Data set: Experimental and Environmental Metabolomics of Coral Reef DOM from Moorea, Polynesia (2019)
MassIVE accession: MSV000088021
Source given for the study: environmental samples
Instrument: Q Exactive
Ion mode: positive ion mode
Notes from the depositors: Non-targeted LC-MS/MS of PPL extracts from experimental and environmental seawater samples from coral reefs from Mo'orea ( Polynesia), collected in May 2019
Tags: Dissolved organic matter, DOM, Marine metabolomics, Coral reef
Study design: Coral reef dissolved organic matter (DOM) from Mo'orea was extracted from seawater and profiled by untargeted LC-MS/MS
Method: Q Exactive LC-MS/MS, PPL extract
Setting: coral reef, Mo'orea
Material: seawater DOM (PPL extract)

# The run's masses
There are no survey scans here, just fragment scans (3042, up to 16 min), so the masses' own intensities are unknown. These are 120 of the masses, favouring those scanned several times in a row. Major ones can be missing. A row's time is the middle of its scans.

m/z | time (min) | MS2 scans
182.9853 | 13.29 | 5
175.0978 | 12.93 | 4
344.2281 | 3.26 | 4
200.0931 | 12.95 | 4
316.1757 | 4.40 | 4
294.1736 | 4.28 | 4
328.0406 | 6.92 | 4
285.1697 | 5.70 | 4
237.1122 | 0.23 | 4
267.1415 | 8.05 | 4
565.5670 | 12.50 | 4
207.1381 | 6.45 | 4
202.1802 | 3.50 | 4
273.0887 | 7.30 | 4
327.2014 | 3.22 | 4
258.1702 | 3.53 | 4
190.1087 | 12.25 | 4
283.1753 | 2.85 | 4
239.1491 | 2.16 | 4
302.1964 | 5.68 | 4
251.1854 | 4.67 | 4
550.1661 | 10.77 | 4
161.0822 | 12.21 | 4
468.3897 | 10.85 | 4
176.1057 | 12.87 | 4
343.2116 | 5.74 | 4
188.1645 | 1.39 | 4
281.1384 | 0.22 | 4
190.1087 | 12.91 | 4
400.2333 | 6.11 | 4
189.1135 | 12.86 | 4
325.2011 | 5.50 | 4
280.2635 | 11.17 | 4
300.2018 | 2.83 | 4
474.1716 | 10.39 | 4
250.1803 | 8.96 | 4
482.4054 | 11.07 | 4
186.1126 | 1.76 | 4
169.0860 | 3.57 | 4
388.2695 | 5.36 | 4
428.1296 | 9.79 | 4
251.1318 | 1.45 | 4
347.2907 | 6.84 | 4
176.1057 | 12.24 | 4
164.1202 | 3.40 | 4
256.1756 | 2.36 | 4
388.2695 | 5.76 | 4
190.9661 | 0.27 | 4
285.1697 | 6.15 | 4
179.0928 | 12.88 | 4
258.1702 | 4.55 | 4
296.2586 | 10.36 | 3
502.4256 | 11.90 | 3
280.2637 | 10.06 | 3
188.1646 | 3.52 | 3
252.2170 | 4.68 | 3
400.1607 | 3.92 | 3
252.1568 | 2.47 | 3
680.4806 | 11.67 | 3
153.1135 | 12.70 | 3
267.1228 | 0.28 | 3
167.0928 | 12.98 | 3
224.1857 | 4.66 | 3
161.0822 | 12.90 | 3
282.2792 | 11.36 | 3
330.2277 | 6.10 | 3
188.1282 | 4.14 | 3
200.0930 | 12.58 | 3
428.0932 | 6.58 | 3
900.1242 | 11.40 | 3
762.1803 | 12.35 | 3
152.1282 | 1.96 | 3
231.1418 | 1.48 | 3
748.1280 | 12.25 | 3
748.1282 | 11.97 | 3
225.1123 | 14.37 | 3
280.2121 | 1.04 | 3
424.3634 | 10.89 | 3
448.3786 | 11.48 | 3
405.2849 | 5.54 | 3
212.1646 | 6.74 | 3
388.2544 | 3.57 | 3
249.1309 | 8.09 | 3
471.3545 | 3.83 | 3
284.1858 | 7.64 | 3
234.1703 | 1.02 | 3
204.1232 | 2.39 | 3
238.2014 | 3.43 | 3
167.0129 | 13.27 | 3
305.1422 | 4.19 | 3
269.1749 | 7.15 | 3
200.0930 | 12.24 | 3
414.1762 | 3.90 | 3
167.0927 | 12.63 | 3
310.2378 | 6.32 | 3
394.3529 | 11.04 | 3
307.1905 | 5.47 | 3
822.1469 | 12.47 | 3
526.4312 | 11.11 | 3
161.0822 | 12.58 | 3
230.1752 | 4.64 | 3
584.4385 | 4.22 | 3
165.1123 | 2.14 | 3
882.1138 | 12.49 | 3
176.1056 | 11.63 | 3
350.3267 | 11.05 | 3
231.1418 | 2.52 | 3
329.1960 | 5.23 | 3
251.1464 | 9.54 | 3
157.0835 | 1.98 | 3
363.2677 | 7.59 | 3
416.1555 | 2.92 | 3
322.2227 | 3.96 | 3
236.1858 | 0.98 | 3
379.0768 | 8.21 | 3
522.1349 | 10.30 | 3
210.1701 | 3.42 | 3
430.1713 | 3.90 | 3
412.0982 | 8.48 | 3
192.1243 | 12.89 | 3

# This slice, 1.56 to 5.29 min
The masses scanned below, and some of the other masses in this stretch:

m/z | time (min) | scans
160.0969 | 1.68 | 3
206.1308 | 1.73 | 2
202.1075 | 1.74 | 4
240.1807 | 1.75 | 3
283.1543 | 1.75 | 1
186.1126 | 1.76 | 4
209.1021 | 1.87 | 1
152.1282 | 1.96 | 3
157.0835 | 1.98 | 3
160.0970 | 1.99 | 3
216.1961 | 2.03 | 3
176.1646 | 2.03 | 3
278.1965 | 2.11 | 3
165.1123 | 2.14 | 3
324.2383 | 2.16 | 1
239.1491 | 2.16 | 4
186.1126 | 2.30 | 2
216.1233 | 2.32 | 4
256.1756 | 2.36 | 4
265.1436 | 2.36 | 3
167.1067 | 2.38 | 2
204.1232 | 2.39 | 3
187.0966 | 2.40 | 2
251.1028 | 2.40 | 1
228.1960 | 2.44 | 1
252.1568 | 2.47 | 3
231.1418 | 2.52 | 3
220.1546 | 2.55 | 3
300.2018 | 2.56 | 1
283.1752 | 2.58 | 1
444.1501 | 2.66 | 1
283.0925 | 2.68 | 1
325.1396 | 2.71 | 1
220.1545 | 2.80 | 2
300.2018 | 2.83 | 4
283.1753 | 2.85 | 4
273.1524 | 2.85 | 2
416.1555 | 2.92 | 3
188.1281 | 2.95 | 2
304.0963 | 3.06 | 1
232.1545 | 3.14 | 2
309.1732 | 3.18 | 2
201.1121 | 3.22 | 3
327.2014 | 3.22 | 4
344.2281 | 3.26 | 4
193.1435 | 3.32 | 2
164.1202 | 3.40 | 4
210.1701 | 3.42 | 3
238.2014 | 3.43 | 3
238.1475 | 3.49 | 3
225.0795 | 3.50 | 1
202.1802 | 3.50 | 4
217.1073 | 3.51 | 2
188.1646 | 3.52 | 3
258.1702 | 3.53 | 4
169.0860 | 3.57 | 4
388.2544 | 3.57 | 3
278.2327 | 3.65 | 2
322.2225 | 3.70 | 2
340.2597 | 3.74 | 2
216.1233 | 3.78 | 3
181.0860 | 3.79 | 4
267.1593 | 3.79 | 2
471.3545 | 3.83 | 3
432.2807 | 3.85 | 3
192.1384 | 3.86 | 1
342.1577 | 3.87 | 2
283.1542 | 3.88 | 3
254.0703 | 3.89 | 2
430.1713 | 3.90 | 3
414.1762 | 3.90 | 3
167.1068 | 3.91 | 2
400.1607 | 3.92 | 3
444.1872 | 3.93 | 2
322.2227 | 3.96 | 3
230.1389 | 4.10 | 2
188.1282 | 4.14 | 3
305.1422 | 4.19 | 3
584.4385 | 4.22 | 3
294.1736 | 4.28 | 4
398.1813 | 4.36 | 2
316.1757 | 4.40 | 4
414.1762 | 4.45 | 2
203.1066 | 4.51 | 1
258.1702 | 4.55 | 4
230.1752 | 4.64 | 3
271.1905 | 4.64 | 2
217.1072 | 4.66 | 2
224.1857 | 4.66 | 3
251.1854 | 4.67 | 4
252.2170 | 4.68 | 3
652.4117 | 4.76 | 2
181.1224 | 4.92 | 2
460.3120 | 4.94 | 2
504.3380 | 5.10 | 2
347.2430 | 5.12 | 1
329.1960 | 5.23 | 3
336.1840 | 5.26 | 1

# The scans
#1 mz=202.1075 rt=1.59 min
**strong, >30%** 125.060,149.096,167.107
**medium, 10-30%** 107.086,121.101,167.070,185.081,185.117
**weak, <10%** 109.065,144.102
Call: C9H16NO4+; most likely C9H12O4 as [M+NH4]+. No structure assigned. Much of the strong signal is not assigned to this ion.

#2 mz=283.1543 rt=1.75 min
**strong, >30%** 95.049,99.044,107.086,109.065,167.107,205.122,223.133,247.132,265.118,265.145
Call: C15H23O5+; most likely C15H22O5 as [M+H]+. No structure assigned. (p = 0.77).
Chance of each structure for C15H22O5 [M+H]+: artemisinin, CC1CCC2C(C)C(=O)OC3OC4(C)CCC1C32OO4 (15%); CCC1C(=O)OC2OC3(C)CCC4CCCC1C42OO3 (7%); CC1COC2OC3(C)CCC4C(C)C(=O)CC1C24OO3 (6%); CC1CCC2CC(=O)OC3(C)OC4(C)CCC1C23OO4 (6%); CC12CC3OC4CCC(=O)OC4CC3OC1CCCO2 (5%); other (61%)
Peak assignments: 247.132 = C15H19O3+ (2 H2O lost); 223.133 = C13H19O3+ (C2H4O2 lost); 205.122 = C13H17O2+ (C2H6O3 lost); 167.107 = C10H15O2+; 109.065 = C7H9O+; 107.086 = C8H11+; 99.044 = C5H7O2+; 95.049 = C6H7O+

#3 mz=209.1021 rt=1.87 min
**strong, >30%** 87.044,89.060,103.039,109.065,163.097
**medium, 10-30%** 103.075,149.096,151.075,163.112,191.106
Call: Composition C8H17O6+; not identified further. (p = 0.99).
Peak assignments: 163.097 = C7H15O4+ (CH2O2 lost); 109.065 = C7H9O+; 103.075 = C5H11O2+; 103.039 = C4H7O3+; 89.060 = C4H9O2+; 87.044 = C4H7O2+

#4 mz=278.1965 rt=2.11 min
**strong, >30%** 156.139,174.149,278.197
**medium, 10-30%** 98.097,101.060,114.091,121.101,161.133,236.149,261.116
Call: Composition C13H28NO5+; not identified further. (p = 0.91).
Peak assignments: 278.197 = precursor; 236.149 = C10H22NO5+ (C3H6 lost); 174.149 = C9H20NO2+; 161.133 = C12H17+; 156.139 = C9H18NO+; 114.091 = C6H12NO+; 101.060 = C5H9O2+; 98.097 = C6H12N+

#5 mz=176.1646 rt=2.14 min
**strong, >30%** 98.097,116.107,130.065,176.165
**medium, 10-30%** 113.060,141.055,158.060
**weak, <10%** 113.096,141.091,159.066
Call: C9H22NO2+; most likely C9H21NO2 as [M+H]+. No structure assigned. (p = 0.95).
Peak assignments: 176.165 = precursor; 116.107 = C6H14NO+ (C3H8O lost); 113.096 = C7H13O+; 98.097 = C6H12N+

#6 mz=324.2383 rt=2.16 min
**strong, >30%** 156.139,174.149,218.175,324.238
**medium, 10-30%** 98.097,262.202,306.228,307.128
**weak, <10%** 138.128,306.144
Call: C15H34NO6+; most likely C15H33NO6 as [M+H]+. No structure assigned. (p = 0.88).
Peak assignments: 324.238 = precursor; 306.228 = C15H32NO5+ (H2O lost); 262.202 = C13H28NO4+ (C2H6O2 lost); 218.175 = C11H24NO3+; 174.149 = C9H20NO2+; 156.139 = C9H18NO+; 138.128 = C9H16N+; 98.097 = C6H12N+

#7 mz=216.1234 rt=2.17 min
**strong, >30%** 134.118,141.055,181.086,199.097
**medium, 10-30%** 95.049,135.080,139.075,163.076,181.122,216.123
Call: Composition C10H18NO4+; not identified further. (p = 1.00).
Peak assignments: 216.123 = precursor; 199.097 = C10H15O4+ (NH3 lost); 181.086 = C10H13O3+ (H2O + NH3 lost); 163.076 = C10H11O2+ (2 H2O + NH3 lost); 141.055 = C7H9O3+ (C3H9NO lost); 139.075 = C8H11O2+ (C2H7NO2 lost); 135.080 = C9H11O+; 95.049 = C6H7O+

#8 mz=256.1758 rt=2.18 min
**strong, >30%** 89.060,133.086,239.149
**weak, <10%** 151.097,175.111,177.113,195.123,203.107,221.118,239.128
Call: C10H22O6, seen as [M+NH4]+; assigned to pentaethylene glycol, OCCOCCOCCOCCOCCO. (p = 0.90).
Chance of each structure for C10H22O6 [M+NH4]+: pentaethylene glycol, OCCOCCOCCOCCOCCO (90%); other (10%)
Peak assignments: 239.149 = C10H23O6+ (NH3 lost); 195.123 = C8H19O5+ (*OCCOCCOCCOCCO); 177.113 = C8H17O4+ (*CCOCCOCCOCCO); 151.097 = C6H15O4+ (*OCCOCCOCCO); 89.060 = C4H9O2+ (*CCOCCO)

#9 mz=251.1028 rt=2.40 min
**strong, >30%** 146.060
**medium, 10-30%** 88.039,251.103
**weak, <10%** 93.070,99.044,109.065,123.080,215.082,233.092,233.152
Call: C12H15N2O4+; most likely C12H14N2O4 as [M+H]+. No structure assigned. (p = 0.84).
Peak assignments: 251.103 = precursor; 215.082 = C12H11N2O2+ (2 H2O lost); 146.060 = C9H8NO+; 109.065 = C7H9O+; 99.044 = C5H7O2+; 88.039 = C3H6NO2+

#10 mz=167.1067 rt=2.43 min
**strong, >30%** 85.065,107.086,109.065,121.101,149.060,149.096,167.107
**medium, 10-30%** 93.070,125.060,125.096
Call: Composition C10H15O2+; not identified further. (p = 1.00).
Peak assignments: 167.107 = precursor; 149.096 = C10H13O+ (H2O lost); 125.096 = C8H13O+ (C2H2O lost); 125.060 = C7H9O2+ (C3H6 lost); 109.065 = C7H9O+ (C3H6O lost); 107.086 = C8H11+ (C2H4O2 lost); 93.070 = C7H9+ (C3H6O2 lost); 85.065 = C5H9O+ (C5H6O lost)

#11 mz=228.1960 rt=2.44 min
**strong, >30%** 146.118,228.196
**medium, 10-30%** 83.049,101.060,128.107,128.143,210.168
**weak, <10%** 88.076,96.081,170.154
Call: Composition C13H26NO2+; not identified further. (p = 0.91).
Peak assignments: 228.196 = precursor; 170.154 = C10H20NO+ (C3H6O lost); 146.118 = C7H16NO2+ (C6H10 lost); 128.143 = C8H18N+; 128.107 = C7H14NO+; 101.060 = C5H9O2+; 96.081 = C6H10N+; 88.076 = C4H10NO+; 83.049 = C5H7O+

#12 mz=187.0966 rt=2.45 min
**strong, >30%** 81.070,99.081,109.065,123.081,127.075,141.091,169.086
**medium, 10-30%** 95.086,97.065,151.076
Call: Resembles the [M+H]+ spectrum of Hydroxyphenyllactic acid (O=C(O)C(O)Cc1ccc(O)cc1, m/z 183.0652); the precursor differs by +H4. Formula C9H14O4, [M+H]+. The link is tentative.
Peak assignments: 169.086 = C9H13O3+ (H2O lost); 151.076 = C9H11O2+ (2 H2O lost); 141.091 = C8H13O2+ (CH2O2 lost); 127.075 = C7H11O2+ (C2H4O2 lost); 109.065 = C7H9O+ (C2H6O3 lost); 99.081 = C6H11O+ (C3H4O3 lost); 97.065 = C6H9O+ (C3H6O3 lost); 95.086 = C7H11+ (C2H4O4 lost); 81.070 = C6H9+

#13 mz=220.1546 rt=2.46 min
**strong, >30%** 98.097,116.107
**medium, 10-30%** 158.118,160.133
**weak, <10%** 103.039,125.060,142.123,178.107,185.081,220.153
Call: Composition C10H22NO4+; not identified further. (p = 1.00).
Peak assignments: 220.153 = precursor; 178.107 = C7H16NO4+ (C3H6 lost); 160.133 = C8H18NO2+ (C2H4O2 lost); 158.118 = C8H16NO2+ (C2H6O2 lost); 142.123 = C8H16NO+ (C2H6O3 lost); 125.060 = C7H9O2+; 116.107 = C6H14NO+; 103.039 = C4H7O3+; 98.097 = C6H12N+

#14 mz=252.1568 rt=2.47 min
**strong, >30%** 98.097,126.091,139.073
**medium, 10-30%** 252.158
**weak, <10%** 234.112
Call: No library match. Formula: undetermined. Fragments with one fitting formula: 126.091 C7H12NO+, 98.097 C6H12N+.

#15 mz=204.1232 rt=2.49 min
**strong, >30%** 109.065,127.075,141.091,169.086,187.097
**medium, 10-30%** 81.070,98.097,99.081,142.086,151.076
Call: Appears at about the same time as scan 12, and together they fit one molecule, C9H14O4, as [M+H]+ there and [M+NH4]+ here. The ion is then C9H18NO4+.
Peak assignments: 187.097 = C9H15O4+ (NH3 lost); 169.086 = C9H13O3+ (H2O + NH3 lost); 151.076 = C9H11O2+ (2 H2O + NH3 lost); 141.091 = C8H13O2+ (CH5NO2 lost); 127.075 = C7H11O2+ (C2H7NO2 lost); 109.065 = C7H9O+; 99.081 = C6H11O+; 81.070 = C6H9+

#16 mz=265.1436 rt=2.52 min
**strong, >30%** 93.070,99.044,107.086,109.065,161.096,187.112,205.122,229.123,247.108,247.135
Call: Composition C15H21O4+; not identified further. (p = 1.00).
Peak assignments: 229.123 = C15H17O2+ (2 H2O lost); 205.122 = C13H17O2+ (C2H4O2 lost); 187.112 = C13H15O+ (C2H6O3 lost); 161.096 = C11H13O+; 109.065 = C7H9O+; 107.086 = C8H11+; 99.044 = C5H7O2+; 93.070 = C7H9+

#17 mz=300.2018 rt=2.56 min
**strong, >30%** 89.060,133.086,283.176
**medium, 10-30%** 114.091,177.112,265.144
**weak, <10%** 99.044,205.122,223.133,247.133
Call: Composition C12H30NO7+; not identified further. (p = 1.00). Likely class: Organooxygen compounds.
Peak assignments: 99.044 = C5H7O2+; 89.060 = C4H9O2+

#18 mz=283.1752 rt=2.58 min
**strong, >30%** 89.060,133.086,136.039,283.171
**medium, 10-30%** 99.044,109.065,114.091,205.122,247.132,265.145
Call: Tentatively Hexaethylene glycol, OCCOCCOCCOCCOCCOCCO or a related isomer (C12H26O7, [M+H]+). (p = 0.53).
Chance of each structure for C12H26O7 [M+H]+: Hexaethylene glycol, OCCOCCOCCOCCOCCOCCO (17%); other (83%)
Peak assignments: 109.065 = C7H9O+; 99.044 = C5H7O2+; 89.060 = C4H9O2+

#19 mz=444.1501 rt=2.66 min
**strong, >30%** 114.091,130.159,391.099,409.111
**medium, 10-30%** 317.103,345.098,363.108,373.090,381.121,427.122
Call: Composition C19H26NO11+; not identified further. (p = 1.00).
Peak assignments: 363.108 = C18H19O8+; 345.098 = C18H17O7+; 317.103 = C17H17O6+

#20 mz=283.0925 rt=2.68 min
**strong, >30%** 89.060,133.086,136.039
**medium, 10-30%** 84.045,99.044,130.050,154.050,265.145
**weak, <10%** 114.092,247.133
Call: C12H15N2O6+; most likely C12H14N2O6 as [M+H]+. No structure assigned. (p = 0.80).
Peak assignments: 154.050 = C7H8NO3+; 136.039 = C7H6NO2+; 130.050 = C5H8NO3+; 114.092 = C6H12NO+; 99.044 = C5H7O2+; 89.060 = C4H9O2+; 84.045 = C4H6NO+

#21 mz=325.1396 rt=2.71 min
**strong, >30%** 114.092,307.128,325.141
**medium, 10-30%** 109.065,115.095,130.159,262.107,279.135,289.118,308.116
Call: Composition C15H21N2O6+; not identified further. (p = 0.99).
Peak assignments: 325.141 = precursor; 307.128 = C15H19N2O5+ (H2O lost); 289.118 = C15H17N2O4+ (2 H2O lost); 279.135 = C14H19N2O4+ (CH2O2 lost); 262.107 = C14H16NO4+ (CH5NO2 lost); 114.092 = C6H12NO+; 109.065 = C7H9O+

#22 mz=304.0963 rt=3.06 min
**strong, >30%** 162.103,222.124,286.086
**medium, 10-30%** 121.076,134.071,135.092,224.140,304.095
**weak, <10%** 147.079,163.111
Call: Tentative composition C11H18N3O5S+. (p = 0.53).
Peak assignments: 304.095 = precursor; 286.086 = C11H16N3O4S+ (H2O lost); 224.140 = C11H18N3O2+ (SO3 lost); 222.124 = C11H16N3O2+ (H2O3S lost); 162.103 = C9H12N3+; 135.092 = C8H11N2+; 134.071 = C7H8N3+; 121.076 = C7H9N2+

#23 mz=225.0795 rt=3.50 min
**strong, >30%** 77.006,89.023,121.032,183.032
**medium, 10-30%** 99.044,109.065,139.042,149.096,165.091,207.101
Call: C8H17O5S+; most likely C8H16O5S as [M+H]+. No structure assigned. (p = 0.93).
Peak assignments: 183.032 = C5H11O5S+ (C3H6 lost); 139.042 = C4H11O3S+ (C4H6O2 lost); 121.032 = C4H9O2S+; 109.065 = C7H9O+; 99.044 = C5H7O2+; 89.023 = C3H5O3+; 77.006 = C2H5OS+

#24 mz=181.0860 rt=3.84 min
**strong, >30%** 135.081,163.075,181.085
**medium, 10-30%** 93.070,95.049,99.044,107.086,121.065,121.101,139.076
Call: Composition C10H13O3+; not identified further. (p = 1.00).
Peak assignments: 181.085 = precursor; 163.075 = C10H11O2+ (H2O lost); 139.076 = C8H11O2+ (C2H2O lost); 135.081 = C9H11O+ (CH2O2 lost); 121.065 = C8H9O+ (C2H4O2 lost); 107.086 = C8H11+ (C2H2O3 lost); 99.044 = C5H7O2+ (C5H6O lost); 95.049 = C6H7O+ (C4H6O2 lost); 93.070 = C7H9+ (C3H4O3 lost)

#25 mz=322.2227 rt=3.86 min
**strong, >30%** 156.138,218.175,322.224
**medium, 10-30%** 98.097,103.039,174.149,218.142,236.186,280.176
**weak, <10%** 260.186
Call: Composition C15H32NO6+; not identified further. (p = 0.96).
Peak assignments: 322.224 = precursor; 280.176 = C12H26NO6+ (C3H6 lost); 260.186 = C13H26NO4+ (C2H6O2 lost); 236.186 = C11H26NO4+ (C4H6O2 lost); 218.175 = C11H24NO3+; 174.149 = C9H20NO2+; 156.138 = C9H18NO+; 103.039 = C4H7O3+; 98.097 = C6H12N+

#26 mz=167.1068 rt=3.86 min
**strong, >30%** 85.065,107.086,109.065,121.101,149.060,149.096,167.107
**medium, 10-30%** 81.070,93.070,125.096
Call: Composition C10H15O2+; not identified further. (p = 1.00).
Peak assignments: 167.107 = precursor; 149.096 = C10H13O+ (H2O lost); 125.096 = C8H13O+ (C2H2O lost); 109.065 = C7H9O+ (C3H6O lost); 107.086 = C8H11+ (C2H4O2 lost); 93.070 = C7H9+ (C3H6O2 lost); 85.065 = C5H9O+ (C5H6O lost); 81.070 = C6H9+ (C4H6O2 lost)

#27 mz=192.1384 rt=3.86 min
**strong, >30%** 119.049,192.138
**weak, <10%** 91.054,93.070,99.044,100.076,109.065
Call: Composition C12H18NO+; not identified further. (p = 1.00).
Peak assignments: 192.138 = precursor; 119.049 = C8H7O+ (C4H11N lost); 100.076 = C5H10NO+ (C7H8 lost)

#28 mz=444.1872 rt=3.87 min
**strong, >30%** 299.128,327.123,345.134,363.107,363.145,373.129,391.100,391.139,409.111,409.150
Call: C20H30NO10+; most likely C20H26O10 as [M+NH4]+. No structure assigned. (p = 0.99).
Peak assignments: 409.150 = C20H25O9+ (H2O + NH3 lost); 391.139 = C20H23O8+ (2 H2O + NH3 lost); 373.129 = C20H21O7+; 363.145 = C19H23O7+; 363.107 = C18H19O8+; 345.134 = C19H21O6+; 327.123 = C19H19O5+; 299.128 = C18H19O4+

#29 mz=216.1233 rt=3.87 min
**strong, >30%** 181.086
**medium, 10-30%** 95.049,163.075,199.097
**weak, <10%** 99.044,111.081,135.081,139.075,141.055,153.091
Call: C10H18NO4+; most likely C10H14O4 as [M+NH4]+. No structure assigned. (p = 0.97).
Peak assignments: 199.097 = C10H15O4+ (NH3 lost); 181.086 = C10H13O3+ (H2O + NH3 lost); 163.075 = C10H11O2+ (2 H2O + NH3 lost); 153.091 = C9H13O2+ (CH5NO2 lost); 141.055 = C7H9O3+ (C3H9NO lost); 139.075 = C8H11O2+ (C2H7NO2 lost); 135.081 = C9H11O+; 111.081 = C7H11O+; 99.044 = C5H7O2+; 95.049 = C6H7O+

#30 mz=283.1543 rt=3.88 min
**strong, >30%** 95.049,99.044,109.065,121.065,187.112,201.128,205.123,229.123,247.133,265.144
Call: Composition C15H23O5+; not identified further. (p = 1.00).
Peak assignments: 265.144 = C15H21O4+ (H2O lost); 247.133 = C15H19O3+ (2 H2O lost); 229.123 = C15H17O2+ (3 H2O lost); 205.123 = C13H17O2+ (C2H6O3 lost); 201.128 = C14H17O+; 187.112 = C13H15O+; 121.065 = C8H9O+; 109.065 = C7H9O+; 99.044 = C5H7O2+; 95.049 = C6H7O+

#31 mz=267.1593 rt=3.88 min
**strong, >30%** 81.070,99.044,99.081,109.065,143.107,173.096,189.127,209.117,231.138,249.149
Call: Composition C15H23O4+; not identified further. (p = 1.00). Likely class: Prenol lipids.
Peak assignments: 249.149 = C15H21O3+ (H2O lost); 231.138 = C15H19O2+ (2 H2O lost); 209.117 = C12H17O3+ (C3H6O lost); 189.127 = C13H17O+ (C2H6O3 lost); 173.096 = C12H13O+; 143.107 = C8H15O2+; 109.065 = C7H9O+; 99.081 = C6H11O+; 99.044 = C5H7O2+; 81.070 = C6H9+

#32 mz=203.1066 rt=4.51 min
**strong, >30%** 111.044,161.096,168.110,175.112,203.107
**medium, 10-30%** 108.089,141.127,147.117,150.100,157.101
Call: Tentative composition C13H15O2+. (p = 0.72).
Peak assignments: 203.107 = precursor; 175.112 = C12H15O+ (CO lost); 161.096 = C11H13O+ (C2H2O lost); 157.101 = C12H13+ (CH2O2 lost); 147.117 = C11H15+ (C2O2 lost); 111.044 = C6H7O2+ (C7H8 lost)

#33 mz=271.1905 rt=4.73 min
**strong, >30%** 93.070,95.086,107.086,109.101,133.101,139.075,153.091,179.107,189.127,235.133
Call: Composition C15H27O4+; not identified further. (p = 1.00).
Peak assignments: 189.127 = C13H17O+; 153.091 = C9H13O2+; 139.075 = C8H11O2+; 109.101 = C8H13+; 107.086 = C8H11+; 95.086 = C7H11+; 93.070 = C7H9+

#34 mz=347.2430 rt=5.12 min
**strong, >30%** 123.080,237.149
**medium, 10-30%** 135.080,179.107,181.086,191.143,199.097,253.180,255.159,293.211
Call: C18H35O6+; most likely C18H34O6 as [M+H]+. No structure assigned. Much of the strong signal is not assigned to this ion.

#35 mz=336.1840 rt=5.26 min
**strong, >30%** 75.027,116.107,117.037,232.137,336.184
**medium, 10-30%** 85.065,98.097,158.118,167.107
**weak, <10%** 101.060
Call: Tentative composition C15H30NO5S+. (p = 0.88).
Peak assignments: 336.184 = precursor; 232.137 = C11H22NO2S+; 167.107 = C10H15O2+; 158.118 = C8H16NO2+; 117.037 = C5H9OS+; 116.107 = C6H14NO+; 101.060 = C5H9O2+; 98.097 = C6H12N+; 85.065 = C5H9O+; 75.027 = C3H7S+

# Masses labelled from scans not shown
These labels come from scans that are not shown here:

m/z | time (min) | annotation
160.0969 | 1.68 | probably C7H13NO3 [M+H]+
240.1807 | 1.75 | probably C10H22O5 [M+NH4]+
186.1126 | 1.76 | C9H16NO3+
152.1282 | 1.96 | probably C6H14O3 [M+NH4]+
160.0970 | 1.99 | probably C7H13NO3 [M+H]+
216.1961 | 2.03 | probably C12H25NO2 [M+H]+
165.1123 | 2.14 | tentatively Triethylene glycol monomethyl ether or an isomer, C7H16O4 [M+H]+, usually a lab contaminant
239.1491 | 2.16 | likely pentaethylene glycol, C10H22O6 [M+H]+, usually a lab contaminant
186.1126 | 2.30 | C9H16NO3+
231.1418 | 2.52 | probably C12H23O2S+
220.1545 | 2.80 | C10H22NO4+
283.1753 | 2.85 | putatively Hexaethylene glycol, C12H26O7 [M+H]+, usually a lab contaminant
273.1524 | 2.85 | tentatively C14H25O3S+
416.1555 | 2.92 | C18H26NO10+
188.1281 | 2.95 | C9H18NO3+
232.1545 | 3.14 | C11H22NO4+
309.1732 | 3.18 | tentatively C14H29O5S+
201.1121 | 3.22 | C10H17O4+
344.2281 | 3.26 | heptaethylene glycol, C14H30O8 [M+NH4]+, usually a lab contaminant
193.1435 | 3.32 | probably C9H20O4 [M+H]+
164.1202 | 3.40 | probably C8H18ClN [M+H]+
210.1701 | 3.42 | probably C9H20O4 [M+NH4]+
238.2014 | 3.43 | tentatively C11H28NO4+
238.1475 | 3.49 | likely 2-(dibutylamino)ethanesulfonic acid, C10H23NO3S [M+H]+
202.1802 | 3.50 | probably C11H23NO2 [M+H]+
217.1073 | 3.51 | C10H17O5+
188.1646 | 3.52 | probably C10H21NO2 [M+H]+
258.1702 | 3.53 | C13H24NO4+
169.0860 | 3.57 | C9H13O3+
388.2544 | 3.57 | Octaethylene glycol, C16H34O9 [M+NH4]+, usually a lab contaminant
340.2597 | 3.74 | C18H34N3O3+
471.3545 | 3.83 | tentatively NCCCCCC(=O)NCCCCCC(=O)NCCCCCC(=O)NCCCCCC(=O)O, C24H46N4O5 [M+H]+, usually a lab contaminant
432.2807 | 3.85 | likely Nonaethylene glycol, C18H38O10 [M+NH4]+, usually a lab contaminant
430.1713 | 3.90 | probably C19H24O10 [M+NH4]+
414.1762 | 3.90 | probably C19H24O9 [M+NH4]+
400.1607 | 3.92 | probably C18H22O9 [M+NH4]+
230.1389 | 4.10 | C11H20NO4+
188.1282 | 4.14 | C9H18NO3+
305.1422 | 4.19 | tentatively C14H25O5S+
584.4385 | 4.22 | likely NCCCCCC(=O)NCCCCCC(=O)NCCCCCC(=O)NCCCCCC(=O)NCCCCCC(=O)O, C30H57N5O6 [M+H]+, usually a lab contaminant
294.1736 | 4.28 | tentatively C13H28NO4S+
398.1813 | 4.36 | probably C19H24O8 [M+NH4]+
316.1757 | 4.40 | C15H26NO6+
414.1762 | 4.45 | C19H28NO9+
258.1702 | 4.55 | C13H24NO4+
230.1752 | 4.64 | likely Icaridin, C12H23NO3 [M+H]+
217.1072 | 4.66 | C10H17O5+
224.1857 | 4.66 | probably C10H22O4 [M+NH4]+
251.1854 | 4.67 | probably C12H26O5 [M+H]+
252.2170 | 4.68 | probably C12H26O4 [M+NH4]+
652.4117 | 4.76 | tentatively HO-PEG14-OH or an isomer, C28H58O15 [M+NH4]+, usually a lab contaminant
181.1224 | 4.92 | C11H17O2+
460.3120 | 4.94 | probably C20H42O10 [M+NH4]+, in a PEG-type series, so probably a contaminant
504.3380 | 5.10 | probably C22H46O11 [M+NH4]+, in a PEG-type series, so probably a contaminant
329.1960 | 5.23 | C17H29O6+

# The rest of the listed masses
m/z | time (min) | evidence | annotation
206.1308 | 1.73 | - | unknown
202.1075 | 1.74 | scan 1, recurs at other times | probably C9H12O4 [M+NH4]+ (the spectrum may be mixed) (perhaps background, or a peak's tail)
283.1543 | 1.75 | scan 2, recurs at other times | probably C15H22O5 [M+H]+ (perhaps background, or a peak's tail)
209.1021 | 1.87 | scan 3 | C8H17O6+
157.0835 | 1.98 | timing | probably [M+Na]+ of the molecule that gives 152.1282 (C6H14O3)
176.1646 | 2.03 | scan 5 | probably C9H21NO2 [M+H]+
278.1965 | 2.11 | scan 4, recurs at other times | C13H28NO5+ (perhaps background, or a peak's tail)
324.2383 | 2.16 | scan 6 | probably C15H33NO6 [M+H]+
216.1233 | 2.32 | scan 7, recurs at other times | C10H18NO4+ (perhaps background, or a peak's tail)
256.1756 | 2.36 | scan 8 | pentaethylene glycol, C10H22O6 [M+NH4]+, usually a lab contaminant
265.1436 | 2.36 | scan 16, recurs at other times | C15H21O4+ (perhaps background, or a peak's tail)
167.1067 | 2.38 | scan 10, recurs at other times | C10H15O2+ (perhaps background, or a peak's tail)
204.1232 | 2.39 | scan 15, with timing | probably [M+NH4]+ of the molecule that gives 187.0966 (C9H14O4)
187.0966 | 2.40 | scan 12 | probably C9H14O4 [M+H]+
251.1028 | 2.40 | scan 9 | probably C12H14N2O4 [M+H]+
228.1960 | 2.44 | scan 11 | C13H26NO2+
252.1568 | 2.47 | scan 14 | unknown
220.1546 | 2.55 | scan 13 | C10H22NO4+
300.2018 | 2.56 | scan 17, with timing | probably [M+NH4]+ of the molecule that gives 283.1752 (tentatively Hexaethylene glycol or an isomer), usually a lab contaminant
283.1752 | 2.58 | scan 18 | tentatively Hexaethylene glycol or an isomer, C12H26O7 [M+H]+, usually a lab contaminant
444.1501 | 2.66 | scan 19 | C19H26NO11+
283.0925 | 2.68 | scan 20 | probably C12H14N2O6 [M+H]+
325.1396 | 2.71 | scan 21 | C15H21N2O6+
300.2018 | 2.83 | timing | probably [M+NH4]+ of the molecule that gives 283.1753 (putatively Hexaethylene glycol), usually a lab contaminant
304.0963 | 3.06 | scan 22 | tentatively C11H18N3O5S+
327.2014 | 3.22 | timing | probably [M+H]+ of the molecule that gives 344.2281 (heptaethylene glycol), usually a lab contaminant
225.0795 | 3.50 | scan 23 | probably C8H16O5S [M+H]+
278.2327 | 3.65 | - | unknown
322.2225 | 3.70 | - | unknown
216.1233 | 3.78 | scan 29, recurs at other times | probably C10H14O4 [M+NH4]+ (perhaps background, or a peak's tail)
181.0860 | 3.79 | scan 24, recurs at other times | C10H13O3+ (perhaps background, or a peak's tail)
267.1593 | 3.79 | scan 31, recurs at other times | C15H23O4+ (perhaps background, or a peak's tail)
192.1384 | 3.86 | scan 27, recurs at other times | C12H18NO+ (perhaps background, or a peak's tail)
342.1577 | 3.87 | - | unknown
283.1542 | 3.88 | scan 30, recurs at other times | C15H23O5+ (perhaps background, or a peak's tail)
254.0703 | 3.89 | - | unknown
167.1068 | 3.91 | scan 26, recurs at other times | C10H15O2+ (perhaps background, or a peak's tail)
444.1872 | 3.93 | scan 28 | probably C20H26O10 [M+NH4]+
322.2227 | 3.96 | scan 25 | C15H32NO6+
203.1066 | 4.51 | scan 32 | tentatively C13H15O2+
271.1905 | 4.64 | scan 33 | C15H27O4+
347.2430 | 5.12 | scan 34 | probably C18H34O6 [M+H]+ (the spectrum may be mixed)
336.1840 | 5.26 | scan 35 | tentatively C15H30NO5S+

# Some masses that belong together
- At 1.96 min, 2 masses probably come from one molecule, C6H14O3: 152.1282 [M+NH4]+ and 157.0835 [M+Na]+.
- At 2.40 min, 2 masses probably come from one molecule, C9H14O4: 187.0966 [M+H]+ and 204.1232 [M+NH4]+.
- At 2.58 min, 2 masses probably come from one molecule, tentatively Hexaethylene glycol or an isomer (C12H26O7), usually a lab contaminant: 283.1752 [M+H]+ and 300.2018 [M+NH4]+.
- At 2.85 min, 2 masses probably come from one molecule, putatively Hexaethylene glycol (C12H26O7), usually a lab contaminant: 283.1753 [M+H]+ and 300.2018 [M+NH4]+.
- At 3.26 min, 2 masses probably come from one molecule, heptaethylene glycol (C14H30O8), usually a lab contaminant: 344.2281 [M+NH4]+ and 327.2014 [M+H]+.